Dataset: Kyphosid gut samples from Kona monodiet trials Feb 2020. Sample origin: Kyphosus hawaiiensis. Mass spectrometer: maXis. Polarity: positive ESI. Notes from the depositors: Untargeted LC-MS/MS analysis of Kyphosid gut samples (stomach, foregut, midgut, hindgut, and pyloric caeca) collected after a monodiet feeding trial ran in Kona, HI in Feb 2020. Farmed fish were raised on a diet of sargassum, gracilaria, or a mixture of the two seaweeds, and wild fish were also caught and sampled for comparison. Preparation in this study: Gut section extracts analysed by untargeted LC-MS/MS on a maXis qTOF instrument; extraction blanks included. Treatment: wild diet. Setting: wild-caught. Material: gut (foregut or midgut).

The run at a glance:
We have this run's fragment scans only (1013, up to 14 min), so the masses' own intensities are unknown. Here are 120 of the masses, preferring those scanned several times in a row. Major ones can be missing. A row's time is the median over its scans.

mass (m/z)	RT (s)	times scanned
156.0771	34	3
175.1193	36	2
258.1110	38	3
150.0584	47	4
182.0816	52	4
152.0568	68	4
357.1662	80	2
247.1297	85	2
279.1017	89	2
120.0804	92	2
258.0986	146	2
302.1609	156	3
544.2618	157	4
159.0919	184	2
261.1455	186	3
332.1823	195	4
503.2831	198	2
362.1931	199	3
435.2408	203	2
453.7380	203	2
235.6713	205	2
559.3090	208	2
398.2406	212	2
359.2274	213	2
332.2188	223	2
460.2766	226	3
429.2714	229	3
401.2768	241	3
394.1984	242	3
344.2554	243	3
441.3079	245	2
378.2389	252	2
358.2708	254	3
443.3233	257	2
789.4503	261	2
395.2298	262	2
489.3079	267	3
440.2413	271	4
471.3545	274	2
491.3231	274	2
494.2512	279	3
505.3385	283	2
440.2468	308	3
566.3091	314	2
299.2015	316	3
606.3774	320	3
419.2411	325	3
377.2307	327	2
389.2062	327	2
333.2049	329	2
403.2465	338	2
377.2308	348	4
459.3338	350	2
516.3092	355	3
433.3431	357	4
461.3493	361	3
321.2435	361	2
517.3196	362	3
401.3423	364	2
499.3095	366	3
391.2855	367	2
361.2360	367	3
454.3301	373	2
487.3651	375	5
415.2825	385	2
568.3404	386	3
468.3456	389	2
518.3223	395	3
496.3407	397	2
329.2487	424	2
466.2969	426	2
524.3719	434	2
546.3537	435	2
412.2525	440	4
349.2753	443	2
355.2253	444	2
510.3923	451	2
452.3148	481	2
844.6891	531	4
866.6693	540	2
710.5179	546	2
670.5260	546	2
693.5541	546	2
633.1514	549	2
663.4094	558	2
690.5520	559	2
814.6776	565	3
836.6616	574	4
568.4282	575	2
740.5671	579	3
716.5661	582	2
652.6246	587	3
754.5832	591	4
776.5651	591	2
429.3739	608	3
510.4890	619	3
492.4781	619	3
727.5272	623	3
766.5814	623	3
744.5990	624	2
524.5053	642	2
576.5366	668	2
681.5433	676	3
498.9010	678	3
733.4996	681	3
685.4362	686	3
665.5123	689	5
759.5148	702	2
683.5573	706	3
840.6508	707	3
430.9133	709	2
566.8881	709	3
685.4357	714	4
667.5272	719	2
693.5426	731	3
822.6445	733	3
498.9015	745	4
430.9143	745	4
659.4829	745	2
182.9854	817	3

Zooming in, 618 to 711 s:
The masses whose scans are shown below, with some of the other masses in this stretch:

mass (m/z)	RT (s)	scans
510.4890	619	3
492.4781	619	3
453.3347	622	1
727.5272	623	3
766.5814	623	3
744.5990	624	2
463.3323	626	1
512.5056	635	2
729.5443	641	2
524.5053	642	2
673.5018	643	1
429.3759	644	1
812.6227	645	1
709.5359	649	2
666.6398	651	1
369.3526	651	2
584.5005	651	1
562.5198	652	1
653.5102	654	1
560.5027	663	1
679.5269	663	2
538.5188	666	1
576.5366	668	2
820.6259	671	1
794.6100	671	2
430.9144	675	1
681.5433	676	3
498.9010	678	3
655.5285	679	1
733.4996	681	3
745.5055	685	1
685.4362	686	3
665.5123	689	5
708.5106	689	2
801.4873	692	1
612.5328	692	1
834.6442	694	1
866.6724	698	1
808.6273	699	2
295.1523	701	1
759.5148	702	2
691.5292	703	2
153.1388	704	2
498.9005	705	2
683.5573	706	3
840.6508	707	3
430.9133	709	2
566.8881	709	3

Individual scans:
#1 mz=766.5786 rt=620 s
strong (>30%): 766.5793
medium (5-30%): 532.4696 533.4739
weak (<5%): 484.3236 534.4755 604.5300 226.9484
Likely the lipid HexCer 36:1;O3 (C42H81NO9, [M+Na]+). Another ion of the same compound would help confirm this. Estimated probability 0.70.
Peaks: 766.5793 C42H81NNaO9+ precursor | 484.3236 C24H47NNaO7+

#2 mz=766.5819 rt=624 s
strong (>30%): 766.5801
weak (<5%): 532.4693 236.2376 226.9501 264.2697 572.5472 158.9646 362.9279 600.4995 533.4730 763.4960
Tentatively the lipid HexCer 36:1;O3 (C42H81NO9, [M+Na]+).

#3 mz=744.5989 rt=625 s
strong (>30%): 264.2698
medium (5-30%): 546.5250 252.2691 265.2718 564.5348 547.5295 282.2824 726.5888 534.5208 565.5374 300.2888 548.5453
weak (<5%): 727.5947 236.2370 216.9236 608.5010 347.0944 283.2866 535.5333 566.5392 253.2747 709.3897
Elutes with scan 1, and the two masses fit one molecule, C42H81NO9, as [M+Na]+ there and [M+H]+ here. That would make the ion C42H82NO9+.

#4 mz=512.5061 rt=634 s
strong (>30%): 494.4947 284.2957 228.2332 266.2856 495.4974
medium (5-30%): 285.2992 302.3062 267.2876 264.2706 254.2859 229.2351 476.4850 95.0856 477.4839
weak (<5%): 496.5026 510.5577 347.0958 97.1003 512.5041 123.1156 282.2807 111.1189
Ion formula probably C32H66NO3+. This scan alone may not settle the call.

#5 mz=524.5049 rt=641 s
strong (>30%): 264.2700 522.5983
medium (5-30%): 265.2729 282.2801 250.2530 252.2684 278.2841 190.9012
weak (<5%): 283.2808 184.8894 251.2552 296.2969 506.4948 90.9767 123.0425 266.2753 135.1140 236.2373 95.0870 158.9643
ceramide; Cer 18:1;O2/15:0; C33H65NO3; [M+H]+.
Peaks: 278.2841 C19H36N+ | 252.2684 C17H34N+ | 250.2530 C17H32N+

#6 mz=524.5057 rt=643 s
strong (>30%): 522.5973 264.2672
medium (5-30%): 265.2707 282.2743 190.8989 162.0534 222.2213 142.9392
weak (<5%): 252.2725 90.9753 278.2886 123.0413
Ion formula probably C33H66NO3+. This scan alone may not settle the call. Some main peaks are unassigned, so the spectrum may be mixed.

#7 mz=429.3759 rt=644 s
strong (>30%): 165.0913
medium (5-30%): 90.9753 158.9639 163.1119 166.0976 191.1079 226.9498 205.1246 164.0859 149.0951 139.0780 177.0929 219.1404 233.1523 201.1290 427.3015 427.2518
Ion formula probably C29H49O2+. Estimated probability 0.88. Class: Prenol lipids. This scan alone may not settle the call.
Peaks: 233.1523 C15H21O2+ | 165.0913 C10H13O2+ | 163.1119 C11H15O+ | 149.0951 C10H13O+

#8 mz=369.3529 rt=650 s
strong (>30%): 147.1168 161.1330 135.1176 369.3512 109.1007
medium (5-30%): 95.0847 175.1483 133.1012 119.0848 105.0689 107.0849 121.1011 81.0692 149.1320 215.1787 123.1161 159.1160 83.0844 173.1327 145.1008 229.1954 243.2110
Tentatively Cholesterol, CC(C)CCCC(C)C1CCC2C3CC=C4CC(O)CCC4(C)C3CCC12C (C27H46O, [M+H-H2O]+). Estimated probability 0.59. Class: Steroids and steroid derivatives.
Peaks: 369.3512 C27H45+ precursor | 243.2110 C18H27+ | 229.1954 C17H25+ | 215.1787 C16H23+ | 175.1483 C13H19+ | 173.1327 C13H17+ | 161.1330 C12H17+ | 159.1160 C12H15+ | 149.1320 C11H17+ | 147.1168 C11H15+ | 145.1008 C11H13+ | 135.1176 C10H15+ | 133.1012 C10H13+ | 123.1161 C9H15+ | 121.1011 C9H13+ | 119.0848 C9H11+ | 109.1007 C8H13+ | 107.0849 C8H11+ | 105.0689 C8H9+ | 95.0847 C7H11+ | 81.0692 C6H9+
Candidates for C27H46O [M+H-H2O]+, with the chance of each: Cholesterol, CC(C)CCCC(C)C1CCC2C3CC=C4CC(O)CCC4(C)C3CCC12C, p=0.59 | something else, p=0.41

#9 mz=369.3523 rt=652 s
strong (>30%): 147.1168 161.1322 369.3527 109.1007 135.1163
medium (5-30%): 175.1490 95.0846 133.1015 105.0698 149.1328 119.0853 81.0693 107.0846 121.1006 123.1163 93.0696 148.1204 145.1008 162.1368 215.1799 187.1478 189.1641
Composition C27H45+; not identified further. Estimated probability 1.00. Class: Steroids and steroid derivatives.
Peaks: 369.3527 C27H45+ precursor | 215.1799 C16H23+ | 189.1641 C14H21+ | 187.1478 C14H19+ | 161.1322 C12H17+ | 149.1328 C11H17+ | 147.1168 C11H15+ | 145.1008 C11H13+ | 135.1163 C10H15+ | 133.1015 C10H13+ | 123.1163 C9H15+ | 121.1006 C9H13+ | 119.0853 C9H11+ | 109.1007 C8H13+ | 107.0846 C8H11+ | 105.0698 C8H9+ | 95.0846 C7H11+ | 93.0696 C7H9+ | 81.0693 C6H9+

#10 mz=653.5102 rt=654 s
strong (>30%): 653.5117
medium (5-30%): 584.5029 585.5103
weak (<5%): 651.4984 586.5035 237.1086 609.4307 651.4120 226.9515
Likely inorganic or metal-containing ion. Estimated probability 0.65.

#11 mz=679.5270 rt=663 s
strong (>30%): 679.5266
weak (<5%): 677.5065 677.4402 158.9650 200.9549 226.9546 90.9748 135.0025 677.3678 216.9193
Likely inorganic or metal-containing ion. Estimated probability 0.65.

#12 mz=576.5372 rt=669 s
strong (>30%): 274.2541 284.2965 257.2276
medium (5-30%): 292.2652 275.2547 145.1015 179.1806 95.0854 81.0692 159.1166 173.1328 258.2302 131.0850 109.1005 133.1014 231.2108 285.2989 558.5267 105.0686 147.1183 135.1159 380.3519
Ion formula probably C37H70NO3+. This scan alone may not settle the call.

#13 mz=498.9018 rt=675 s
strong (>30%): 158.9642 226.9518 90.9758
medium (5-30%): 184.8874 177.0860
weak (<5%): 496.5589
Likely salt cluster ion. Estimated probability 0.96.

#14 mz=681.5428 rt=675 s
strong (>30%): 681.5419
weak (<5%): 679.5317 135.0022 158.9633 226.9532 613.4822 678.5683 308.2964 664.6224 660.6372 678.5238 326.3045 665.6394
Likely inorganic or metal-containing ion. Estimated probability 0.65.

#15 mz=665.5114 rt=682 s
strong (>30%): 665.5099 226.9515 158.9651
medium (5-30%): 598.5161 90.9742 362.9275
Likely inorganic or metal-containing ion. Estimated probability 0.80.

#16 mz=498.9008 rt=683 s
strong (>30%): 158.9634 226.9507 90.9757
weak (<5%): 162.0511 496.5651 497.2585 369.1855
Likely salt cluster ion. Estimated probability 0.96.

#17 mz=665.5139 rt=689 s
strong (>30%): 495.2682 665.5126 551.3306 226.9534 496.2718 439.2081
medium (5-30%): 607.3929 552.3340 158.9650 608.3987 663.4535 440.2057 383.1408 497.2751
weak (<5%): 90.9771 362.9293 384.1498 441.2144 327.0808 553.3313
Likely inorganic or metal-containing ion. This scan alone may not settle the call. Estimated probability 0.78.

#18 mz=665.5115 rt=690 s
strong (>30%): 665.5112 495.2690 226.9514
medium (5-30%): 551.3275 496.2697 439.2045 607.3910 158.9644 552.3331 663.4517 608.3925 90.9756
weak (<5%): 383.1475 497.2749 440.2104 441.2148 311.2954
Likely inorganic or metal-containing ion. This scan alone may not settle the call. Estimated probability 0.78.

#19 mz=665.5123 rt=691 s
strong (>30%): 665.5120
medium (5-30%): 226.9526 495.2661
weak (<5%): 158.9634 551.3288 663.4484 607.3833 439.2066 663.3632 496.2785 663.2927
Likely inorganic or metal-containing ion. This scan alone may not settle the call. Estimated probability 0.78.

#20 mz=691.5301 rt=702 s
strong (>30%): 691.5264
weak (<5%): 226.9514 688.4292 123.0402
Likely inorganic or metal-containing ion. This scan alone may not settle the call. Estimated probability 0.77.

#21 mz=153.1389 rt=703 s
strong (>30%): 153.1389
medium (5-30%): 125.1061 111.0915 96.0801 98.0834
Composition C9H17N2+; not identified further. Estimated probability 1.00. Class: Azepanes.
Peaks: 153.1389 C9H17N2+ precursor | 111.0915 C6H11N2+ (loss of C3H6) | 96.0801 C6H10N+ (loss of C3H7N)

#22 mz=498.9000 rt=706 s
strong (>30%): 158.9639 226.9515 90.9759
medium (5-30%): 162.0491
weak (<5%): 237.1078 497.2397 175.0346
Likely salt cluster ion. Estimated probability 0.96.

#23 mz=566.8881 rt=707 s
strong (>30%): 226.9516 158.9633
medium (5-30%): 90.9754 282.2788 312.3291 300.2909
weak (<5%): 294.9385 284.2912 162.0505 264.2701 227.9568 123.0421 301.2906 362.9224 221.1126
Likely salt cluster ion. Estimated probability 0.80.

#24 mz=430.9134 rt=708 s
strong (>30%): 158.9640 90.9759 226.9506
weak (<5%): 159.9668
Likely salt cluster ion. Estimated probability 0.80.

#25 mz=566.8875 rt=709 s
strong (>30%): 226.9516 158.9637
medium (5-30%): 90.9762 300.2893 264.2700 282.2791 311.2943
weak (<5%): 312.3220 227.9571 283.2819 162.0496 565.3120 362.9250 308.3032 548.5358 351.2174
Likely salt cluster ion. Estimated probability 0.80.

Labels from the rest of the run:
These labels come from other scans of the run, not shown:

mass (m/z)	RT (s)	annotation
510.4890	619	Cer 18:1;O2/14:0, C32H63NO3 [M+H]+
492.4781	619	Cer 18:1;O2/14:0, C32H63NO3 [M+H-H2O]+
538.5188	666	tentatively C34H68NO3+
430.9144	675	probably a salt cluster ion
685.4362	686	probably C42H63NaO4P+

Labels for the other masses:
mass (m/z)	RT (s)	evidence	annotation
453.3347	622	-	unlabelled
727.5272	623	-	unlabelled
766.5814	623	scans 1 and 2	likely HexCer 36:1;O3, C42H81NO9 [M+Na]+
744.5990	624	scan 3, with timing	probably [M+H]+ of the molecule that gives 766.5814 (likely HexCer 36:1;O3)
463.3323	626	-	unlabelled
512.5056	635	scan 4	tentatively C32H66NO3+
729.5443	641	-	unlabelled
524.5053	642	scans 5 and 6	Cer 18:1;O2/15:0, C33H65NO3 [M+H]+
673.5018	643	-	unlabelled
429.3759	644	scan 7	tentatively C29H49O2+
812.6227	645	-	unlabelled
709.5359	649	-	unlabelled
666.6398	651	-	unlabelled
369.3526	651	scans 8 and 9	tentatively Cholesterol, C27H46O [M+H-H2O]+
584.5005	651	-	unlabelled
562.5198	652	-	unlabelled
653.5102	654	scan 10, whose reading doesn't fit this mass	unlabelled
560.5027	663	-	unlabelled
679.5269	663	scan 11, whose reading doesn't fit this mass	unlabelled
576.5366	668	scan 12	tentatively C37H70NO3+
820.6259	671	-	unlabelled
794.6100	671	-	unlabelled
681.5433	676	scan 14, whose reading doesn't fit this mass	unlabelled
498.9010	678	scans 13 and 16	probably a salt cluster ion
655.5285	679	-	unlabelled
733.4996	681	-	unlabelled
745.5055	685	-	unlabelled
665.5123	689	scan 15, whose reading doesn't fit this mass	unlabelled
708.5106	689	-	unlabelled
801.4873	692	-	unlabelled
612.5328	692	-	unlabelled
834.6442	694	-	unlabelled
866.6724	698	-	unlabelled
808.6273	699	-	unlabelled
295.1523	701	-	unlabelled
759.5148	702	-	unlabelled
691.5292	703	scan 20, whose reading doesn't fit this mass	unlabelled
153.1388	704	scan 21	C9H17N2+
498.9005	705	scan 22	probably a salt cluster ion
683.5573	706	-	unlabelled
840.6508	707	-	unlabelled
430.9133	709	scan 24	probably a salt cluster ion
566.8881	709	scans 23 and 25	probably a salt cluster ion

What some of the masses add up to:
- At 623 s, 2 masses probably come from one molecule, likely HexCer 36:1;O3 (C42H81NO9): 766.5814 [M+Na]+ and 744.5990 [M+H]+.